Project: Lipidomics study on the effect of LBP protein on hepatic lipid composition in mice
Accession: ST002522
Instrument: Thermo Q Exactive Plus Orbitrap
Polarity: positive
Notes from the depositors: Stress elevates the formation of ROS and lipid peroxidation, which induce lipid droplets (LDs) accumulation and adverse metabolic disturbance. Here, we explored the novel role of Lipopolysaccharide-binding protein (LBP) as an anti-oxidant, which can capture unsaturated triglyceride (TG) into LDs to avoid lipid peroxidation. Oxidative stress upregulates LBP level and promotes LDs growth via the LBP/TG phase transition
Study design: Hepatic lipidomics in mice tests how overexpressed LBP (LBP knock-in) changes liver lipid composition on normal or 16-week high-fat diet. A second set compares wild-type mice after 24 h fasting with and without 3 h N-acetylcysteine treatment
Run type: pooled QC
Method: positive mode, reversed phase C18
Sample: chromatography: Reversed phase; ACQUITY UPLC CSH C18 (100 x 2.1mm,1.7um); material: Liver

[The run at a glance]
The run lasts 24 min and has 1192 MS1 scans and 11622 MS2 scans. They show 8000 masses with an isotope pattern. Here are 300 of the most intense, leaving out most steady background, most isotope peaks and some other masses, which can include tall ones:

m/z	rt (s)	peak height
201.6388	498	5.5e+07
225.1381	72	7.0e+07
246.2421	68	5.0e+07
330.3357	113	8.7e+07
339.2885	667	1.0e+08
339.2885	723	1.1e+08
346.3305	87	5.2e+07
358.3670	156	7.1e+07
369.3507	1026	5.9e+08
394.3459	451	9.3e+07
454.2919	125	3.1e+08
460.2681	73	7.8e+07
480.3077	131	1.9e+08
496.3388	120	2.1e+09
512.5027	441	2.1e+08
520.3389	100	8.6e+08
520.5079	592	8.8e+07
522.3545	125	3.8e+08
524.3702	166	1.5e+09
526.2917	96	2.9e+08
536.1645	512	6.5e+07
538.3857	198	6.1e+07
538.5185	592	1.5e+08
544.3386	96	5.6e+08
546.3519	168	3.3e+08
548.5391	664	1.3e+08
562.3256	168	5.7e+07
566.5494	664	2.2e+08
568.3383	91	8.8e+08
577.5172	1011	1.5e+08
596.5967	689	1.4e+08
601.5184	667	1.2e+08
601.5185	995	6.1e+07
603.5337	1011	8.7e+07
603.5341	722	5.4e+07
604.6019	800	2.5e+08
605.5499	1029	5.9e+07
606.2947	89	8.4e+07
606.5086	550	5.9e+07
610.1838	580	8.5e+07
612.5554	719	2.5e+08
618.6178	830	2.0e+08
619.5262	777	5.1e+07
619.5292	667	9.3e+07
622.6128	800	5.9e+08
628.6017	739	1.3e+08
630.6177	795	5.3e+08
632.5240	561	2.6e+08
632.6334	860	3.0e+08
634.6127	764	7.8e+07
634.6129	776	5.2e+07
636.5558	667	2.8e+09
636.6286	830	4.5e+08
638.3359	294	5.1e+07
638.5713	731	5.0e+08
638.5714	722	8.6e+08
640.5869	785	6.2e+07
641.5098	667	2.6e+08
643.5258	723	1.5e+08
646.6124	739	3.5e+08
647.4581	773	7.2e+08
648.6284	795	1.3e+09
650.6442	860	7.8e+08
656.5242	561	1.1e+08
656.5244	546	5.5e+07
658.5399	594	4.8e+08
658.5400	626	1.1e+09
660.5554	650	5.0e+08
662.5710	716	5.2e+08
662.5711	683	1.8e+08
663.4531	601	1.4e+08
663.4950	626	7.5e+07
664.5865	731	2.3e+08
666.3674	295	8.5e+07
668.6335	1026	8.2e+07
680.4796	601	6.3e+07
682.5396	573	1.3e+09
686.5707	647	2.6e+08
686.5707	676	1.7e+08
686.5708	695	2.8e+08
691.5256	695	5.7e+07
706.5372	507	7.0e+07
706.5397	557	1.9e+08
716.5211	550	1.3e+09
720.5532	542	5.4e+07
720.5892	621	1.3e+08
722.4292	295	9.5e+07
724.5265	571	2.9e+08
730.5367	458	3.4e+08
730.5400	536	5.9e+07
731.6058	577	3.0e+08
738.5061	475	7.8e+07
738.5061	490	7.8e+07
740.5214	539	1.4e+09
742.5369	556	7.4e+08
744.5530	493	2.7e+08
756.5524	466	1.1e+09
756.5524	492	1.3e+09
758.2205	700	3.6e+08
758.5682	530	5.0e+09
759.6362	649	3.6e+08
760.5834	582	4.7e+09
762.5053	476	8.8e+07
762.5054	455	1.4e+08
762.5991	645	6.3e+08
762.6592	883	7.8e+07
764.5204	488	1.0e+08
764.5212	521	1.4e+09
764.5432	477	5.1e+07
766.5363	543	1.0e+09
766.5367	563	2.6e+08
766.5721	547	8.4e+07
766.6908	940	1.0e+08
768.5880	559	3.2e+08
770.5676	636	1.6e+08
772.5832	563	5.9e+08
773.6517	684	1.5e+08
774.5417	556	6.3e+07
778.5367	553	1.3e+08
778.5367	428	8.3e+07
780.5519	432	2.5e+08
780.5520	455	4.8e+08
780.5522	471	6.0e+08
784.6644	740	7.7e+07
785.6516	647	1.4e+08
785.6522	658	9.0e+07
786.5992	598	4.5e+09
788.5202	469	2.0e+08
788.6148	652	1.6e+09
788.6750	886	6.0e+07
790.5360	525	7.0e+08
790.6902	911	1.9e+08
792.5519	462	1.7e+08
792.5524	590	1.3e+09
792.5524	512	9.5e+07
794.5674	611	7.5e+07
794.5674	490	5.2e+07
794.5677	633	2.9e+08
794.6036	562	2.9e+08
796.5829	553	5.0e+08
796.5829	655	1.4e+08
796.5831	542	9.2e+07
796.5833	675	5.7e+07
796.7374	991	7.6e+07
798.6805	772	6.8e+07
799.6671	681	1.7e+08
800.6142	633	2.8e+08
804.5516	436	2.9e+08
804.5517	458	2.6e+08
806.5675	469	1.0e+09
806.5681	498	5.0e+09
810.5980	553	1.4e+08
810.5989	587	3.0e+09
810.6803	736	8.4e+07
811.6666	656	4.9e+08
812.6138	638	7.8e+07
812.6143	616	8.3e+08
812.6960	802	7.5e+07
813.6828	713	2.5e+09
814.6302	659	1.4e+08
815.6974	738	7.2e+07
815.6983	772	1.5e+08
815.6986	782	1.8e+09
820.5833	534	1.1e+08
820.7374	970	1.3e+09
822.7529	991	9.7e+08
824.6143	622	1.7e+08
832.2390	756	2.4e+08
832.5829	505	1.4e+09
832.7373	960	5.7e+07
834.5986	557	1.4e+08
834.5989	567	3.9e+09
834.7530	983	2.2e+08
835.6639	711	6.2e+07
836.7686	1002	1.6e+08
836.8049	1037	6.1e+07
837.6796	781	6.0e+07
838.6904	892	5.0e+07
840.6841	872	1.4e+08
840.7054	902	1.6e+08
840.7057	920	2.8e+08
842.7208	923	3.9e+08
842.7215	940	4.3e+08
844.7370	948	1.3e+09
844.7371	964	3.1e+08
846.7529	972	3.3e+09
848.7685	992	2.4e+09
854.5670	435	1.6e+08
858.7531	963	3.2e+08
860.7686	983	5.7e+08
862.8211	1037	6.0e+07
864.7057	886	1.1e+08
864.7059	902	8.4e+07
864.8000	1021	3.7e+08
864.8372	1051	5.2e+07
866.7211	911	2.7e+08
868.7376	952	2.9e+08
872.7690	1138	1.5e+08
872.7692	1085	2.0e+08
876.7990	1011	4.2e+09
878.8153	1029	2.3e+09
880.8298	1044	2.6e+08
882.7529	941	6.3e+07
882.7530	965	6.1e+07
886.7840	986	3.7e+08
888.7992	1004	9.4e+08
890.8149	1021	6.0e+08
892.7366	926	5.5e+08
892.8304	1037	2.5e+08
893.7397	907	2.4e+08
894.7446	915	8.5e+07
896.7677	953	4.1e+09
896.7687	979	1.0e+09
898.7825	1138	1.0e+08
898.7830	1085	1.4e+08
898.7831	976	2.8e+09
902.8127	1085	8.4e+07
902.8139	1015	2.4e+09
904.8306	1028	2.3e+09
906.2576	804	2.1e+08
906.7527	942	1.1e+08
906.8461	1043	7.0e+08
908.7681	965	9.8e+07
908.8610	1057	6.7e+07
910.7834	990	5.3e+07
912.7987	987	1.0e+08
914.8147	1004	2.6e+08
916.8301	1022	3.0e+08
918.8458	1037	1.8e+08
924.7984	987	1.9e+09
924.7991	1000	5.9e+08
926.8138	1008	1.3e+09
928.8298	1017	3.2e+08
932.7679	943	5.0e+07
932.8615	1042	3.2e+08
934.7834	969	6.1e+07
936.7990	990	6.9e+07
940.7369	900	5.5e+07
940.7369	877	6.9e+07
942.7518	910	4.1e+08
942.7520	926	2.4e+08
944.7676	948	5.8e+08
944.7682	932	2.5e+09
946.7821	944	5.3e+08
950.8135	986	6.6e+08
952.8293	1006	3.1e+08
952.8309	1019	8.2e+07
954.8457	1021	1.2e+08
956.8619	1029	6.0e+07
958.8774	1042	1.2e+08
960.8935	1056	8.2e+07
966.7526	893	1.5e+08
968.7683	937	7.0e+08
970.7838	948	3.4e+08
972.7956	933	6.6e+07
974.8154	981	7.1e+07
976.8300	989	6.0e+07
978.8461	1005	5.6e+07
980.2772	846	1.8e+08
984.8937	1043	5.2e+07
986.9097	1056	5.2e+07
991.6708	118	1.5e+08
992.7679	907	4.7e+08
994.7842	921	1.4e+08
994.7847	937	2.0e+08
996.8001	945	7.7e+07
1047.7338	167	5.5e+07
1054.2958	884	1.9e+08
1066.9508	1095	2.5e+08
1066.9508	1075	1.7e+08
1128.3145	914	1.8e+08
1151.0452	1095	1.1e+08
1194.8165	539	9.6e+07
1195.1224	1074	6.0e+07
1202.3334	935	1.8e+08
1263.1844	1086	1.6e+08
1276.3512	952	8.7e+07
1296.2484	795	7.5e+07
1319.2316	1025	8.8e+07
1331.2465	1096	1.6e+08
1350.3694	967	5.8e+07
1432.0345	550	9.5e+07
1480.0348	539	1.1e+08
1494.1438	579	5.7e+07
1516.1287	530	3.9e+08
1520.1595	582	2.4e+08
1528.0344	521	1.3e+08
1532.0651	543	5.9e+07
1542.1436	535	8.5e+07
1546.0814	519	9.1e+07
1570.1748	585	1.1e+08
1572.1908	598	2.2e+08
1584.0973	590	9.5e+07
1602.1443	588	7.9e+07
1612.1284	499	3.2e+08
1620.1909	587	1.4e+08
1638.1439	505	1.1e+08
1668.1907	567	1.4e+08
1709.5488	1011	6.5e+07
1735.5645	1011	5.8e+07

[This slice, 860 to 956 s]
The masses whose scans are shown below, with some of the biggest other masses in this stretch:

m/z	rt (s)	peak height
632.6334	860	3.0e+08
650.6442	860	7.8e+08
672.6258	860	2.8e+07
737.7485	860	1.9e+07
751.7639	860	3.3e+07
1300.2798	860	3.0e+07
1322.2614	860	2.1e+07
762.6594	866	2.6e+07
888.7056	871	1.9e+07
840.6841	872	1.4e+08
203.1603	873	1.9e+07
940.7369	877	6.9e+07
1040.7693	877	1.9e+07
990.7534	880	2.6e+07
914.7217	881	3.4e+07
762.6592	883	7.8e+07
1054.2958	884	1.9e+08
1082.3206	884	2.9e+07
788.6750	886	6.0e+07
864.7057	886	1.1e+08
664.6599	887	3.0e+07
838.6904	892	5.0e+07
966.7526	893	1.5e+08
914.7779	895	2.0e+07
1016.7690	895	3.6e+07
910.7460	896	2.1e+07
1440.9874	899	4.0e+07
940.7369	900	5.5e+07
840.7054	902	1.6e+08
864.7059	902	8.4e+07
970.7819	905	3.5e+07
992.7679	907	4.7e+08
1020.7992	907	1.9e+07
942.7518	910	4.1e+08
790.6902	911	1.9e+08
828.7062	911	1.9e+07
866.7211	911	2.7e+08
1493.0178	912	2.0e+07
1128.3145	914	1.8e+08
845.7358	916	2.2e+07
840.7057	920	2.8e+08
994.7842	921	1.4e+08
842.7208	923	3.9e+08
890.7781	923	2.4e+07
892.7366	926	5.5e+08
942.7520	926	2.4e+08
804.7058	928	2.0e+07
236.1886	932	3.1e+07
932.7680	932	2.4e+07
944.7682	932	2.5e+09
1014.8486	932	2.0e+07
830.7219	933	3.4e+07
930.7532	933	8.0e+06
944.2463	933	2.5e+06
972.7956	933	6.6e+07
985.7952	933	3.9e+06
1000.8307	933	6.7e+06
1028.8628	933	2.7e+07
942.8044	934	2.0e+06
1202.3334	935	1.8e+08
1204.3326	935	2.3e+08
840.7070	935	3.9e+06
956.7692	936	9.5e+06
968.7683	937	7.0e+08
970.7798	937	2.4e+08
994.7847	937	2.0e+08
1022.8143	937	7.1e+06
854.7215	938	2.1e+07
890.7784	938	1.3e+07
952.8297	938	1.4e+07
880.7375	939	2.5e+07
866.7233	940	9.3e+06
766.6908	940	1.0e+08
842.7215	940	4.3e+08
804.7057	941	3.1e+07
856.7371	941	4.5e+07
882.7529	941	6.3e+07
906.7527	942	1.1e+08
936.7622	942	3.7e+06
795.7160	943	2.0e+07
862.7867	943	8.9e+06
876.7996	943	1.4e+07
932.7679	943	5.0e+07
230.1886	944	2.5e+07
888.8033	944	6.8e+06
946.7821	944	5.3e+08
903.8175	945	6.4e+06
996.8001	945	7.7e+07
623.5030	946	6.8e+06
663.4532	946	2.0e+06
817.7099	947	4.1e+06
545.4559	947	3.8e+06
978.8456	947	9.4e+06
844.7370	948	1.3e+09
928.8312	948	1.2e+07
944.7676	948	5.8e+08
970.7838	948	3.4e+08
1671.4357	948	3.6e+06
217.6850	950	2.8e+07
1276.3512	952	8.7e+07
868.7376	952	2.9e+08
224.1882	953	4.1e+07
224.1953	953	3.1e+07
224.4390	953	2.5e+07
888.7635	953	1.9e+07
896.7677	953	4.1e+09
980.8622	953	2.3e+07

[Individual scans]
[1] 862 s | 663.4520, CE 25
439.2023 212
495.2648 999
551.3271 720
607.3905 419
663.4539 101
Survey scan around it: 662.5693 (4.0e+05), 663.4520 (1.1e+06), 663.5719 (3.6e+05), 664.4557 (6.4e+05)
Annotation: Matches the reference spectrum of Tris(2,4-di-tert-butylphenyl)phosphate. Formula C42H63O4P, ion [M+H]+, structure CC(C)(C)c1ccc(OP(=O)(Oc2ccc(C(C)(C)C)cc2C(C)(C)C)Oc2ccc(C(C)(C)C)cc2C(C)(C)C)c(C(C)(C)C)c1. Belongs to Organic phosphoric acids and derivatives.
Assigned peaks: 439.2023: C26H32O4P+; 495.2648: C30H40O4P+; 551.3271: C34H48O4P+; 607.3905: C38H56O4P+ loss of C4H8; 663.4539: C42H64O4P+ precursor

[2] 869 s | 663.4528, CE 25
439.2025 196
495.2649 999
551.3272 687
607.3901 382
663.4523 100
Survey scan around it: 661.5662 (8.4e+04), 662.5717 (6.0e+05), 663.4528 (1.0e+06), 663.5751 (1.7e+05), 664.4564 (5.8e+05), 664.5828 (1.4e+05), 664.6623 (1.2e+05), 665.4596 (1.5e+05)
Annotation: C42H63O4P, seen as [M+H]+. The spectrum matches Tris(2,4-di-tert-butylphenyl)phosphate, CC(C)(C)c1ccc(OP(=O)(Oc2ccc(C(C)(C)C)cc2C(C)(C)C)Oc2ccc(C(C)(C)C)cc2C(C)(C)C)c(C(C)(C)C)c1 (MSI level 2).
Assigned peaks: 439.2025: C26H32O4P+; 495.2649: C30H40O4P+; 551.3272: C34H48O4P+; 607.3901: C38H56O4P+ loss of C4H8; 663.4523: C42H64O4P+ precursor

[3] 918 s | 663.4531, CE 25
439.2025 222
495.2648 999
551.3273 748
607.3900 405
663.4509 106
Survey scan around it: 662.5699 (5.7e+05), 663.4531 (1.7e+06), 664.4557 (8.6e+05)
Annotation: Neutral formula C42H63O4P ([M+H]+); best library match Tris(2,4-di-tert-butylphenyl)phosphate, SMILES CC(C)(C)c1ccc(OP(=O)(Oc2ccc(C(C)(C)C)cc2C(C)(C)C)Oc2ccc(C(C)(C)C)cc2C(C)(C)C)c(C(C)(C)C)c1. Compound class: Organic acids and derivatives > Organic phosphoric acids and derivatives.
Assigned peaks: 439.2025: C26H32O4P+; 495.2648: C30H40O4P+; 551.3273: C34H48O4P+; 607.3900: C38H56O4P+ loss of C4H8; 663.4509: C42H64O4P+ precursor

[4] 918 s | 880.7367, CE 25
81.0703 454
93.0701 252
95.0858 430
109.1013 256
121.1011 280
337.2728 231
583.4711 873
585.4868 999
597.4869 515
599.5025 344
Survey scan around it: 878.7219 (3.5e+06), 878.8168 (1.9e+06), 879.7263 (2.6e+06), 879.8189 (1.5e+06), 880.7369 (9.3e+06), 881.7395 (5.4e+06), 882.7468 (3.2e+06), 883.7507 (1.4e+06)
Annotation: [M+NH4]+ of TG 53:7, C56H94O6 (rule-based lipid annotation). Only the total of carbons and double bonds is known.
Assigned peaks: 81.0703: C6H9+; 93.0701: C7H9+; 95.0858: C7H11+; 109.1013: C8H13+; 121.1011: C9H13+; 583.4711: C38H63O4+; 585.4868: C38H65O4+; 597.4869: C39H65O4+; 599.5025: C39H67O4+

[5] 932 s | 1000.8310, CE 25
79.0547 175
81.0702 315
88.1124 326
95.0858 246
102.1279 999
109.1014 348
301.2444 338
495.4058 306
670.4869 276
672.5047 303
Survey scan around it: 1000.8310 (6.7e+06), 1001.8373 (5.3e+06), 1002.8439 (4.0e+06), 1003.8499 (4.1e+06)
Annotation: Best ion formula, uncertain: C65H110NO6+. (p = 0.60).
Assigned peaks: 79.0547: C6H7+; 81.0702: C6H9+; 95.0858: C7H11+; 109.1014: C8H13+; 495.4058: C30H55O5+

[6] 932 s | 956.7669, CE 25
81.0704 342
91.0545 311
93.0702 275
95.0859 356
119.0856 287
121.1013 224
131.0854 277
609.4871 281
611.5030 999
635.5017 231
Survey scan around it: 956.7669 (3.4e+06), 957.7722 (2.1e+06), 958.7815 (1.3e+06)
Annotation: Best ion formula, uncertain: C62H102NO6+.
Assigned peaks: 81.0704: C6H9+; 91.0545: C7H7+; 93.0702: C7H9+; 95.0859: C7H11+; 119.0856: C9H11+; 121.1013: C9H13+; 131.0854: C10H11+; 609.4871: C40H65O4+; 611.5030: C40H67O4+; 635.5017: C42H67O4+

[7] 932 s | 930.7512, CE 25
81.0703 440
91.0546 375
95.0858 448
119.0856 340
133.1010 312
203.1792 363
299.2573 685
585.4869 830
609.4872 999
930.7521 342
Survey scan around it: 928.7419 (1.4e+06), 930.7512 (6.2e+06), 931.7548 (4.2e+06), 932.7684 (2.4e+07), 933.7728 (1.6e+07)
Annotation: Lipid: TG 57:10 (C60H96O6, [M+NH4]+).
Assigned peaks: 81.0703: C6H9+; 91.0546: C7H7+; 95.0858: C7H11+; 119.0856: C9H11+; 133.1010: C10H13+; 203.1792: C15H23+; 299.2573: C18H35O3+; 585.4869: C38H65O4+; 609.4872: C40H65O4+; 930.7521: C60H100NO6+ precursor

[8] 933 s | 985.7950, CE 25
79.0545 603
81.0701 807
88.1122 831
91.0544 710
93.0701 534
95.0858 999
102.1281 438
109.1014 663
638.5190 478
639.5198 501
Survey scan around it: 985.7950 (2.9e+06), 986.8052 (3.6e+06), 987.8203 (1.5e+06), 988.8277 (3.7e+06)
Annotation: Best ion formula, uncertain: C63H105N2O6+. Another ion of the same compound would help confirm this. (p = 0.90).
Assigned peaks: 79.0545: C6H7+; 81.0701: C6H9+; 88.1122: C5H14N+; 91.0544: C7H7+; 93.0701: C7H9+; 95.0858: C7H11+; 102.1281: C6H16N+; 109.1014: C8H13+; 638.5190: C44H66N2O+•

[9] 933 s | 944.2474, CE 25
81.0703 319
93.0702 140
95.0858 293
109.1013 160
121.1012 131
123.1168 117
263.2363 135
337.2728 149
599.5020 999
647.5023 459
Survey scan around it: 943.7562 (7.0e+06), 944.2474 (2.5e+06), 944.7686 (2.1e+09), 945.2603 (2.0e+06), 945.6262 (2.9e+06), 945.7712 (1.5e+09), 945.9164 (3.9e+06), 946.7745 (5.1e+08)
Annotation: By mass alone: 123.1168 C9H15+, 121.1012 C9H13+, 109.1013 C8H13+, 95.0858 C7H11+, 93.0702 C7H9+, 81.0703 C6H9+. The spectrum may be mixed.

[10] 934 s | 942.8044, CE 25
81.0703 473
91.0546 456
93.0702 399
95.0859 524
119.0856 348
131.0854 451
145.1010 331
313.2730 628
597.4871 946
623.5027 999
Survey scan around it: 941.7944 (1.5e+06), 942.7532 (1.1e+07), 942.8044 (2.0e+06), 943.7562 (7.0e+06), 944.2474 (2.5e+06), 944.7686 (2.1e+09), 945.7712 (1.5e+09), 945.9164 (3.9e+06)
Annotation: By mass alone: 145.1010 C11H13+, 131.0854 C10H11+, 119.0856 C9H11+, 95.0859 C7H11+, 93.0702 C7H9+, 91.0546 C7H7+, 81.0703 C6H9+. Commonly read as 91.0546 (benzyl or tropylium), though other structures fit. The spectrum may be mixed.

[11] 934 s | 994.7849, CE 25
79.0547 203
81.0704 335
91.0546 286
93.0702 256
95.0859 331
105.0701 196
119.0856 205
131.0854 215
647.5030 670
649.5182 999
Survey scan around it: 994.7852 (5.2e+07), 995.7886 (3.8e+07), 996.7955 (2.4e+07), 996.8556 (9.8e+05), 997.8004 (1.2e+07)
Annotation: Best ion formula, uncertain: C65H104NO6+.
Assigned peaks: 79.0547: C6H7+; 81.0704: C6H9+; 91.0546: C7H7+; 93.0702: C7H9+; 95.0859: C7H11+; 105.0701: C8H9+; 119.0856: C9H11+; 131.0854: C10H11+; 647.5030: C43H67O4+; 649.5182: C43H69O4+

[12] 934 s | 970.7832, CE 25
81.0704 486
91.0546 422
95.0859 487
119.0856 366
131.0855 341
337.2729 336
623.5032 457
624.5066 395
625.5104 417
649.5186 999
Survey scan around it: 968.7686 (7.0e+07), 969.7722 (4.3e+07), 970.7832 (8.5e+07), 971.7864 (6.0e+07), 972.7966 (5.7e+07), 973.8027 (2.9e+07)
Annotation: The ion is C63H104NO6+. (p = 1.00). Class: Glycerolipids.
Assigned peaks: 81.0704: C6H9+; 91.0546: C7H7+; 95.0859: C7H11+; 119.0856: C9H11+; 131.0855: C10H11+; 337.2729: C21H37O3+; 623.5032: C41H67O4+; 625.5104: C40H67NO4+•; 649.5186: C43H69O4+

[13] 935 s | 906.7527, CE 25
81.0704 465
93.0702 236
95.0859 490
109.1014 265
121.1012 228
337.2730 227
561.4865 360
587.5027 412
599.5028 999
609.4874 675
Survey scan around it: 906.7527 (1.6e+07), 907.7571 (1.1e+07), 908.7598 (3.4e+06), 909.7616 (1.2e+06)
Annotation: Lipid: TG 55:8 (C58H96O6, [M+NH4]+). Only the total of carbons and double bonds is known.
Assigned peaks: 81.0704: C6H9+; 93.0702: C7H9+; 95.0859: C7H11+; 109.1014: C8H13+; 121.1012: C9H13+; 337.2730: C21H37O3+; 561.4865: C36H65O4+; 587.5027: C38H67O4+; 599.5028: C39H67O4+; 609.4874: C40H65O4+

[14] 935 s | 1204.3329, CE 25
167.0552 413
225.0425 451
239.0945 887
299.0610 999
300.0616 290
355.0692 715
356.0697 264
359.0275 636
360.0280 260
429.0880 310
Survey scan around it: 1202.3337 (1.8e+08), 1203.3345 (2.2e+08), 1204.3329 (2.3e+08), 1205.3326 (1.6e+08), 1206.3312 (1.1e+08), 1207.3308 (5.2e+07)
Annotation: Likely siloxane background ion. (p = 0.95)

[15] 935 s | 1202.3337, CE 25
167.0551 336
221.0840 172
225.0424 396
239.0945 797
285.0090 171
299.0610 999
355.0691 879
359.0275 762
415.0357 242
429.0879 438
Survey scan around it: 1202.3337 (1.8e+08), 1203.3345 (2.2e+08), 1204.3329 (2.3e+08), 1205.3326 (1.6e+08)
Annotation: Likely siloxane background ion. (p = 0.95)

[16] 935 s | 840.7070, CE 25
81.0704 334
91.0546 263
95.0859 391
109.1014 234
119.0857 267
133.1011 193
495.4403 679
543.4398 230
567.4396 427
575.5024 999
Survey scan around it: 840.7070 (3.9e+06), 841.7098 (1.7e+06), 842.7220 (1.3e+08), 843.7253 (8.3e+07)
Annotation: [M+NH4]+ of TG 50:6, C53H90O6 (rule-based lipid annotation).
Assigned peaks: 81.0704: C6H9+; 91.0546: C7H7+; 95.0859: C7H11+; 109.1014: C8H13+; 119.0857: C9H11+; 133.1011: C10H13+; 495.4403: C31H59O4+; 543.4398: C35H59O4+; 567.4396: C37H59O4+; 575.5024: C37H67O4+

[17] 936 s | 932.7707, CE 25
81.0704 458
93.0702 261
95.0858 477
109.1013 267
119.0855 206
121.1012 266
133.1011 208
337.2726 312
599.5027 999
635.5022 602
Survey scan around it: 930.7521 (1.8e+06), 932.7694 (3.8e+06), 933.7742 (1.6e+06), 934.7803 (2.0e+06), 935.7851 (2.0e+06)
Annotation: [M+NH4]+ of TG 57:9, C60H98O6 (rule-based lipid annotation). Sum composition; the individual chains are not resolved.
Assigned peaks: 81.0704: C6H9+; 93.0702: C7H9+; 95.0858: C7H11+; 109.1013: C8H13+; 119.0855: C9H11+; 121.1012: C9H13+; 133.1011: C10H13+; 599.5027: C39H67O4+; 635.5022: C42H67O4+

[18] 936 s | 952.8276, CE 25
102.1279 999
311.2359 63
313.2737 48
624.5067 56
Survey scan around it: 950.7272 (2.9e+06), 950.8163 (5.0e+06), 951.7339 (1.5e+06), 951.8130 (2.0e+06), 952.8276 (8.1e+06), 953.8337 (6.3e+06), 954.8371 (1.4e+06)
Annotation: The ion is C61H110NO6+. (p = 0.91).
Assigned peaks: 313.2737: C19H37O3+

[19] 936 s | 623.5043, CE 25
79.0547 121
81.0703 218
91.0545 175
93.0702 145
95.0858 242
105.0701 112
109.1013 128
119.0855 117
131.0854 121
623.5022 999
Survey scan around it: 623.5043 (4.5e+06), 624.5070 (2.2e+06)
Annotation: Ion C41H67O4+, likely [M+H-H2O]+ of C41H68O5; structure open. (p = 0.94).
Assigned peaks: 79.0547: C6H7+; 81.0703: C6H9+; 91.0545: C7H7+; 93.0702: C7H9+; 95.0858: C7H11+; 105.0701: C8H9+; 109.1013: C8H13+; 119.0855: C9H11+; 131.0854: C10H11+; 623.5022: C41H67O4+ precursor

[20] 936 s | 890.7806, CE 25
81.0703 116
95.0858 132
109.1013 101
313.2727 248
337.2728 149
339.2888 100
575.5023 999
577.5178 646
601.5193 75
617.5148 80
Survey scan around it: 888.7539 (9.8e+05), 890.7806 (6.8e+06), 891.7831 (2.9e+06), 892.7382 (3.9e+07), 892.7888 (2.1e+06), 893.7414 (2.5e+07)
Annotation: Best ion formula, uncertain: C55H104NO7+.
Assigned peaks: 81.0703: C6H9+; 95.0858: C7H11+; 109.1013: C8H13+; 339.2888: C21H39O3+; 575.5023: C37H67O4+; 577.5178: C37H69O4+; 601.5193: C39H69O4+; 617.5148: C39H69O5+

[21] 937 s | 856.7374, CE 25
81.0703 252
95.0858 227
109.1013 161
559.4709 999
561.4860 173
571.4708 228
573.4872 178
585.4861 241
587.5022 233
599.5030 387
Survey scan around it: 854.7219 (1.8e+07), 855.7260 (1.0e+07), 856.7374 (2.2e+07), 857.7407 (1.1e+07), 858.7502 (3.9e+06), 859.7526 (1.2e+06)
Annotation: triacylglycerol; TG 51:5; C54H94O6; [M+NH4]+.
Assigned peaks: 81.0703: C6H9+; 95.0858: C7H11+; 109.1013: C8H13+; 559.4709: C36H63O4+; 571.4708: C37H63O4+; 573.4872: C37H65O4+; 585.4861: C38H65O4+; 587.5022: C38H67O4+; 599.5030: C39H67O4+

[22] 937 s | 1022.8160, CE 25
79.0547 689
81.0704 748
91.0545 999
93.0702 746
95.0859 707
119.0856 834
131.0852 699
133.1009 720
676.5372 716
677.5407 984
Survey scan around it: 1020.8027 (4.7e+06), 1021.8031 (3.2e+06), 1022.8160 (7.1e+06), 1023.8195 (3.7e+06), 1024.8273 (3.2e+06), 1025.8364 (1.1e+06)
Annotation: Formula only (level 4): ion C67H108NO6+; adduct uncertain.
Assigned peaks: 79.0547: C6H7+; 81.0704: C6H9+; 91.0545: C7H7+; 93.0702: C7H9+; 95.0859: C7H11+; 119.0856: C9H11+; 131.0852: C10H11+; 133.1009: C10H13+; 677.5407: C44H71NO4+•

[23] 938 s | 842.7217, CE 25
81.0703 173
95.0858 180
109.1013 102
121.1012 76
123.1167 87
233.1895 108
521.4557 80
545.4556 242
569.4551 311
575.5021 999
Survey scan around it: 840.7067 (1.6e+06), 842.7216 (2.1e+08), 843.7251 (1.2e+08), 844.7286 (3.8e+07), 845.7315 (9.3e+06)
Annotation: Lipid: TG 50:5 (C53H92O6, [M+NH4]+). Only the total of carbons and double bonds is known.
Assigned peaks: 81.0703: C6H9+; 95.0858: C7H11+; 109.1013: C8H13+; 121.1012: C9H13+; 123.1167: C9H15+; 233.1895: C16H25O+; 521.4557: C33H61O4+; 545.4556: C35H61O4+; 569.4551: C37H61O4+; 575.5021: C37H67O4+

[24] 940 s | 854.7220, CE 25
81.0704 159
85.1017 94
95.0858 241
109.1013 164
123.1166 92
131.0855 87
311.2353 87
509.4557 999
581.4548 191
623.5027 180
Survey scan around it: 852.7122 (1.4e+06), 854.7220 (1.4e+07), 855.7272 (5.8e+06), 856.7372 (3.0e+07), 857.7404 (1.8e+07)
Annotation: triacylglycerol; TG 51:6; C54H92O6; [M+NH4]+. Only the total of carbons and double bonds is known.
Assigned peaks: 81.0704: C6H9+; 85.1017: C6H13+; 95.0858: C7H11+; 109.1013: C8H13+; 123.1166: C9H15+; 131.0855: C10H11+; 509.4557: C32H61O4+; 581.4548: C38H61O4+; 623.5027: C41H67O4+

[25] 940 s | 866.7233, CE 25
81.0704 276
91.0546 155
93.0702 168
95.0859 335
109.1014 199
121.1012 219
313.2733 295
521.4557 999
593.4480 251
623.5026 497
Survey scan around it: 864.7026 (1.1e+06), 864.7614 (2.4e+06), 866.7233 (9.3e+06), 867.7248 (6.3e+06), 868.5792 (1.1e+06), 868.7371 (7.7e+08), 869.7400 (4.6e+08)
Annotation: Ion C55H96NO6+, likely [M+NH4]+ of C55H92O6; structure open. (p = 0.99). Class: Glycerolipids.
Assigned peaks: 81.0704: C6H9+; 91.0546: C7H7+; 93.0702: C7H9+; 95.0859: C7H11+; 109.1014: C8H13+; 121.1012: C9H13+; 313.2733: C19H37O3+; 521.4557: C33H61O4+; 623.5026: C41H67O4+

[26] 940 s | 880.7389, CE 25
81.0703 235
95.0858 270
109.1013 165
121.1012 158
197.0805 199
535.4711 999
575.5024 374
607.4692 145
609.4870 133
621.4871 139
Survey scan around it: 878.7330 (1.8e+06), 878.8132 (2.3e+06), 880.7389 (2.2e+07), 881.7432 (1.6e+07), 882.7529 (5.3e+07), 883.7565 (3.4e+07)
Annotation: Level 3: TG 53:7 | C56H94O6 | [M+NH4]+.
Assigned peaks: 81.0703: C6H9+; 95.0858: C7H11+; 109.1013: C8H13+; 121.1012: C9H13+; 197.0805: C10H13O4+; 535.4711: C34H63O4+; 575.5024: C37H67O4+; 609.4870: C40H65O4+; 621.4871: C41H65O4+

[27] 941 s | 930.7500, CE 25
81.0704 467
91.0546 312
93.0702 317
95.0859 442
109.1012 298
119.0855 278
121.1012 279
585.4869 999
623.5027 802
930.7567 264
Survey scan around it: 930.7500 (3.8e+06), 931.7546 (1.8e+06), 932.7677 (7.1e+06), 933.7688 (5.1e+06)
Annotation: Ion C60H100NO6+, likely [M+NH4]+ of C60H96O6; structure open. (p = 0.95). Class: Glycerolipids.
Assigned peaks: 81.0704: C6H9+; 91.0546: C7H7+; 93.0702: C7H9+; 95.0859: C7H11+; 109.1012: C8H13+; 119.0855: C9H11+; 121.1012: C9H13+; 585.4869: C38H65O4+; 623.5027: C41H67O4+; 930.7567: C60H100NO6+ precursor

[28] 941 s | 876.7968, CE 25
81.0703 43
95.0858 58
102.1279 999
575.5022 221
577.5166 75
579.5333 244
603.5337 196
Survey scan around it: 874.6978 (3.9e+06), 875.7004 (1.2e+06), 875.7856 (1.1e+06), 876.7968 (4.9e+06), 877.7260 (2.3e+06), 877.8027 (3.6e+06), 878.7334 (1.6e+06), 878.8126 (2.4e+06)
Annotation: The ion is C55H106NO6+. (p = 1.00). Class: Glycerolipids.
Assigned peaks: 81.0703: C6H9+; 95.0858: C7H11+; 575.5022: C37H67O4+; 579.5333: C37H71O4+; 603.5337: C39H71O4+

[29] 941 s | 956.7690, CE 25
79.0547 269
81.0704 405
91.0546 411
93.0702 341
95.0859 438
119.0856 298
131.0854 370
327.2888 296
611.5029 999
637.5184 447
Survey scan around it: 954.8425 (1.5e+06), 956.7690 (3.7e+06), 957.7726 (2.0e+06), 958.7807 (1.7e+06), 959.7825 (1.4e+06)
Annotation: The ion is C62H102NO6+. (p = 0.98). Class: Glycerolipids.
Assigned peaks: 79.0547: C6H7+; 81.0704: C6H9+; 91.0546: C7H7+; 93.0702: C7H9+; 95.0859: C7H11+; 119.0856: C9H11+; 131.0854: C10H11+; 327.2888: C20H39O3+; 611.5029: C40H67O4+; 637.5184: C42H69O4+

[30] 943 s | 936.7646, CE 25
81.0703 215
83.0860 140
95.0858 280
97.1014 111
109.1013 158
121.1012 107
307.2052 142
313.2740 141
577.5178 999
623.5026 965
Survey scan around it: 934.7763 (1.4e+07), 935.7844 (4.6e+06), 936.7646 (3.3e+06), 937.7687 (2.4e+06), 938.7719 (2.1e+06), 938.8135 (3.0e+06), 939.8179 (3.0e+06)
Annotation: By mass alone: 121.1012 C9H13+, 109.1013 C8H13+, 97.1014 C7H13+, 95.0858 C7H11+, 83.0860 C6H11+, 81.0703 C6H9+.

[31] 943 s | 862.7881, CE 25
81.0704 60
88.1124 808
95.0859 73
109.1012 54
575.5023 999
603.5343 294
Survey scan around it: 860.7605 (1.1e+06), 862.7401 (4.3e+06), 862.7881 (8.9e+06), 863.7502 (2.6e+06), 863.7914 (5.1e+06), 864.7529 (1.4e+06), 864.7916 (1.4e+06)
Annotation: The ion is C54H104NO6+. (p = 0.98).
Assigned peaks: 81.0704: C6H9+; 95.0859: C7H11+; 109.1012: C8H13+; 575.5023: C37H67O4+; 603.5343: C39H71O4+

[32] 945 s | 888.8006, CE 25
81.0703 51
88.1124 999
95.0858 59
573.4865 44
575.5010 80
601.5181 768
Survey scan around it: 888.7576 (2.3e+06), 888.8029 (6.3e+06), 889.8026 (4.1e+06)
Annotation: The ion is C56H106NO6+. (p = 0.97). Class: Glycerolipids.
Assigned peaks: 81.0703: C6H9+; 95.0858: C7H11+; 573.4865: C37H65O4+; 601.5181: C39H69O4+

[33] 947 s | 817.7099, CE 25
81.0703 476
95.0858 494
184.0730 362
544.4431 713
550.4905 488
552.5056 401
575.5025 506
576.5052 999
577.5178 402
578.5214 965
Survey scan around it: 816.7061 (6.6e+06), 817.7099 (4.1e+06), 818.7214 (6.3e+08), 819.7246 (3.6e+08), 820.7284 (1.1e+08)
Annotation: By mass alone: 95.0858 C7H11+, 81.0703 C6H9+.

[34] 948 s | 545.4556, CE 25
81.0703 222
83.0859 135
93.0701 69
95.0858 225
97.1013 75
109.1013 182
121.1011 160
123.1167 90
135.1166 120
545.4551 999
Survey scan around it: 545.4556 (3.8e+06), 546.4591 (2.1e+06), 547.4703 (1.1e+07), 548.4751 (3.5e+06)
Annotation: The ion is C35H61O4+. (p = 1.00). Class: Glycerolipids.
Assigned peaks: 81.0703: C6H9+; 83.0859: C6H11+; 93.0701: C7H9+; 95.0858: C7H11+; 97.1013: C7H13+; 109.1013: C8H13+; 121.1011: C9H13+; 123.1167: C9H15+; 135.1166: C10H15+; 545.4551: C35H61O4+ precursor

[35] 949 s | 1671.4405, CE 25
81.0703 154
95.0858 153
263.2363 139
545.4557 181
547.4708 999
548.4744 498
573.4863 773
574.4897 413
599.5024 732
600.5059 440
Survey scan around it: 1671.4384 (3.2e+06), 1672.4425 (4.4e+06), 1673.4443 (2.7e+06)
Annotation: Best ion formula, uncertain: C106H192NO12+. Another ion of the same compound would help confirm this. Much of the strong signal is not assigned to this ion.

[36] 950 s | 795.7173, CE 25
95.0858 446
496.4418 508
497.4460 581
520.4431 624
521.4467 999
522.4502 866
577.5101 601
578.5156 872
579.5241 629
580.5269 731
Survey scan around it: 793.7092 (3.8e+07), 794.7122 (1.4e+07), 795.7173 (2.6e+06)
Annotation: Best ion formula, uncertain: C48H95N2O6+. Another ion of the same compound would help confirm this. (p = 0.72).
Assigned peaks: 95.0858: C7H11+; 521.4467: C32H59NO4+•; 577.5101: C36H67NO4+•; 578.5156: C36H68NO4+

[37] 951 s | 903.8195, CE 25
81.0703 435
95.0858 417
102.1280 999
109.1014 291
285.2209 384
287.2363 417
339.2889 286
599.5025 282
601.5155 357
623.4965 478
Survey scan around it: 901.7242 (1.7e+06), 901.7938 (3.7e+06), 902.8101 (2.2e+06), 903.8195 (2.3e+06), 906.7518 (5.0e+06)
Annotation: The ion is C57H108NO6+. (p = 0.94) Class: Glycerolipids. The selected precursor is its M+1 isotope peak.

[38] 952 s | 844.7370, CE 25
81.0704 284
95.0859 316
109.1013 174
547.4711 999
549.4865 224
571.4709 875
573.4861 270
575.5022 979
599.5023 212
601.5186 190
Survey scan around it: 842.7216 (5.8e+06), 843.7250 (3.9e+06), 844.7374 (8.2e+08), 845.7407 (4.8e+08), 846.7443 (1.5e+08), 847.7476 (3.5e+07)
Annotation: Level 3: TG 50:4 | C53H94O6 | [M+NH4]+. Sum composition; the individual chains are not resolved.
Assigned peaks: 81.0704: C6H9+; 95.0859: C7H11+; 109.1013: C8H13+; 547.4711: C35H63O4+; 549.4865: C35H65O4+; 571.4709: C37H63O4+; 573.4861: C37H65O4+; 575.5022: C37H67O4+; 599.5023: C39H67O4+; 601.5186: C39H69O4+

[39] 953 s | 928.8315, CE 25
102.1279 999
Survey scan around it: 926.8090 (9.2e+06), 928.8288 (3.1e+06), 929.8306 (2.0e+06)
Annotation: Best ion formula, uncertain: C59H110NO6+. (p = 0.73)

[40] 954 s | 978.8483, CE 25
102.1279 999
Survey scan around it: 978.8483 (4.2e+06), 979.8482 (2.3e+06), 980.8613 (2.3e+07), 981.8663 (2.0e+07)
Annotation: The ion is C63H112NO6+. This scan alone may not settle the call. (p = 0.92).
Assigned peaks: 102.1279: C6H16N+

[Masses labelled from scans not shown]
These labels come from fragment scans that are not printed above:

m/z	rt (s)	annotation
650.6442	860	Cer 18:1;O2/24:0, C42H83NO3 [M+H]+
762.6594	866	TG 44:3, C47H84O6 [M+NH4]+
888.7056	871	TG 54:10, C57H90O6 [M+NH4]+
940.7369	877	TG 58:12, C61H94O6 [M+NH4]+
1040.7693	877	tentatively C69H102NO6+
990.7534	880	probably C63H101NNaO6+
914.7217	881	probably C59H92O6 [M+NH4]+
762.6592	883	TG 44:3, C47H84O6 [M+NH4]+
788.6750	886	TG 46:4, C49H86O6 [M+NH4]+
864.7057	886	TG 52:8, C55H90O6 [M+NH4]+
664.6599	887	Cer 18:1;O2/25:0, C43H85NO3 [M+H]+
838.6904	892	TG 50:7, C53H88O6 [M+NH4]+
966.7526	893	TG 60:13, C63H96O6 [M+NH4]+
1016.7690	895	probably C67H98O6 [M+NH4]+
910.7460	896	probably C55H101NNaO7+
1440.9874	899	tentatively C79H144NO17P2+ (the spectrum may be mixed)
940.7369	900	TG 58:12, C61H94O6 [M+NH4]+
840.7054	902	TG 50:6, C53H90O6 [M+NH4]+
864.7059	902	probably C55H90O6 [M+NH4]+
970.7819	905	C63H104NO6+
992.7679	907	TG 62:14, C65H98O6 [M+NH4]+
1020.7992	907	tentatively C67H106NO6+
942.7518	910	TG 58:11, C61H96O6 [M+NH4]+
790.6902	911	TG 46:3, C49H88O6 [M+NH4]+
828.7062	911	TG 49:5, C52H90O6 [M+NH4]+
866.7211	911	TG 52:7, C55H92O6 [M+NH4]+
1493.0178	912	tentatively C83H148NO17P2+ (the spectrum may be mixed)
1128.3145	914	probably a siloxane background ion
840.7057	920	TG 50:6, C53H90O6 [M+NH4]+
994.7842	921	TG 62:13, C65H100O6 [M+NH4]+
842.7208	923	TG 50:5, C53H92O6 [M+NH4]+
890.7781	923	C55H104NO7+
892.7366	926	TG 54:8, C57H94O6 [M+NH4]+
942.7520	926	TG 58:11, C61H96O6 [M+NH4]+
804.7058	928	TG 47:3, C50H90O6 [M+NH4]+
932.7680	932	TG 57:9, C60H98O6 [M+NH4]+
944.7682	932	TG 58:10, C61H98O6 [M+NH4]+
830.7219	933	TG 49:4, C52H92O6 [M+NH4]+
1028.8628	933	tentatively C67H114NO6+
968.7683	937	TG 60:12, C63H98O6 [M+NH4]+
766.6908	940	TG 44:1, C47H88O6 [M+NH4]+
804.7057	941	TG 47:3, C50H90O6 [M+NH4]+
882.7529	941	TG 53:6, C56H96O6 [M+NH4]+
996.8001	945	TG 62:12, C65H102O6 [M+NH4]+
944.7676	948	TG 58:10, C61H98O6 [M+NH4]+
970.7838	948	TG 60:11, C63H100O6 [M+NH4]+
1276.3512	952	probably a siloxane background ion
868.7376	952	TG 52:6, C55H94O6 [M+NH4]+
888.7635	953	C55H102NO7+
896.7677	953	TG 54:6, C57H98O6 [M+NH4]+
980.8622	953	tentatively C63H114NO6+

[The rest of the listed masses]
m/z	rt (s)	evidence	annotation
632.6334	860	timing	probably [M+H-H2O]+ of the molecule that gives 650.6442 (Cer 18:1;O2/24:0)
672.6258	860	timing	probably [M+Na]+ of the molecule that gives 650.6442 (Cer 18:1;O2/24:0)
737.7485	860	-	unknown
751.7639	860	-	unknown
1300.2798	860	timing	probably [2M+H]+ of the molecule that gives 650.6442 (Cer 18:1;O2/24:0)
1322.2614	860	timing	probably [2M+Na]+ of the molecule that gives 650.6442 (Cer 18:1;O2/24:0)
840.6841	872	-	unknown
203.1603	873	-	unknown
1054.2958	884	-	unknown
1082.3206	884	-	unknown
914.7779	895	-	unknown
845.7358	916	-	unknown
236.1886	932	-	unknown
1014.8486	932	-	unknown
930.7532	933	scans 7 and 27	TG 57:10, C60H96O6 [M+NH4]+
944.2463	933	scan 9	unknown
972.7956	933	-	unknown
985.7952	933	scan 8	tentatively C63H105N2O6+
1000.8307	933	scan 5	tentatively C65H110NO6+
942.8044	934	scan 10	unknown
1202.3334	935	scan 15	probably a siloxane background ion
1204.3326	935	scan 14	probably a siloxane background ion
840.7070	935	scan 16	TG 50:6, C53H90O6 [M+NH4]+
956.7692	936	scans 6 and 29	tentatively C62H102NO6+
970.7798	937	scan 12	C63H104NO6+
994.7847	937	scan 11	tentatively C65H104NO6+
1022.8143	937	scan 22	C67H108NO6+
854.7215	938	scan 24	TG 51:6, C54H92O6 [M+NH4]+
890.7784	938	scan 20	tentatively C55H104NO7+
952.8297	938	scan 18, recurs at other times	C61H110NO6+ (perhaps background, or a peak's tail)
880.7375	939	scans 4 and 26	TG 53:7, C56H94O6 [M+NH4]+
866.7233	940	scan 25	probably C55H92O6 [M+NH4]+
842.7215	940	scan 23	TG 50:5, C53H92O6 [M+NH4]+
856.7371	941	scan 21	TG 51:5, C54H94O6 [M+NH4]+
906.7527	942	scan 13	TG 55:8, C58H96O6 [M+NH4]+
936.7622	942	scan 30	unknown
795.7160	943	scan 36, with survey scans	probably an isotope peak of 792.7059, and not the ion that its scan alone suggests
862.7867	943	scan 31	C54H104NO6+
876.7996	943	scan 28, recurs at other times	C55H106NO6+ (perhaps background, or a peak's tail)
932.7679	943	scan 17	TG 57:9, C60H98O6 [M+NH4]+
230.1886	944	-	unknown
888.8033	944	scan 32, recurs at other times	C56H106NO6+ (perhaps background, or a peak's tail)
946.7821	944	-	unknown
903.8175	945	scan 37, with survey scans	probably an isotope peak of 902.8152
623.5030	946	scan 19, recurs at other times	probably C41H68O5 [M+H-H2O]+ (perhaps background, or a peak's tail)
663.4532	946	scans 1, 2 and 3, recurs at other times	putatively Tris(2,4-di-tert-butylphenyl)phosphate, C42H63O4P [M+H]+, usually a lab contaminant (perhaps background, or a peak's tail)
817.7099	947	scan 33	unknown
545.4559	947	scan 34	C35H61O4+
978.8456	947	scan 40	probably C63H112NO6+
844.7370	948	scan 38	TG 50:4, C53H94O6 [M+NH4]+
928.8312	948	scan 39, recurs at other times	tentatively C59H110NO6+ (perhaps background, or a peak's tail)
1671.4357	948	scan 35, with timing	probably [2M+NH4]+ of the molecule that gives 844.7370 (TG 50:4)
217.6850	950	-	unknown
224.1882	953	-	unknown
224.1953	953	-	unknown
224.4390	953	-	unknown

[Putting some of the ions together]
- At 860 s, 5 masses probably come from one molecule, Cer 18:1;O2/24:0 (C42H83NO3): 650.6442 [M+H]+, 672.6258 [M+Na]+, 632.6334 [M+H-H2O]+, 1300.2798 [2M+H]+ and 1322.2614 [2M+Na]+.
- At 948 s, 2 masses probably come from one molecule, TG 50:4 (C53H94O6): 844.7370 [M+NH4]+ and 1671.4357 [2M+NH4]+.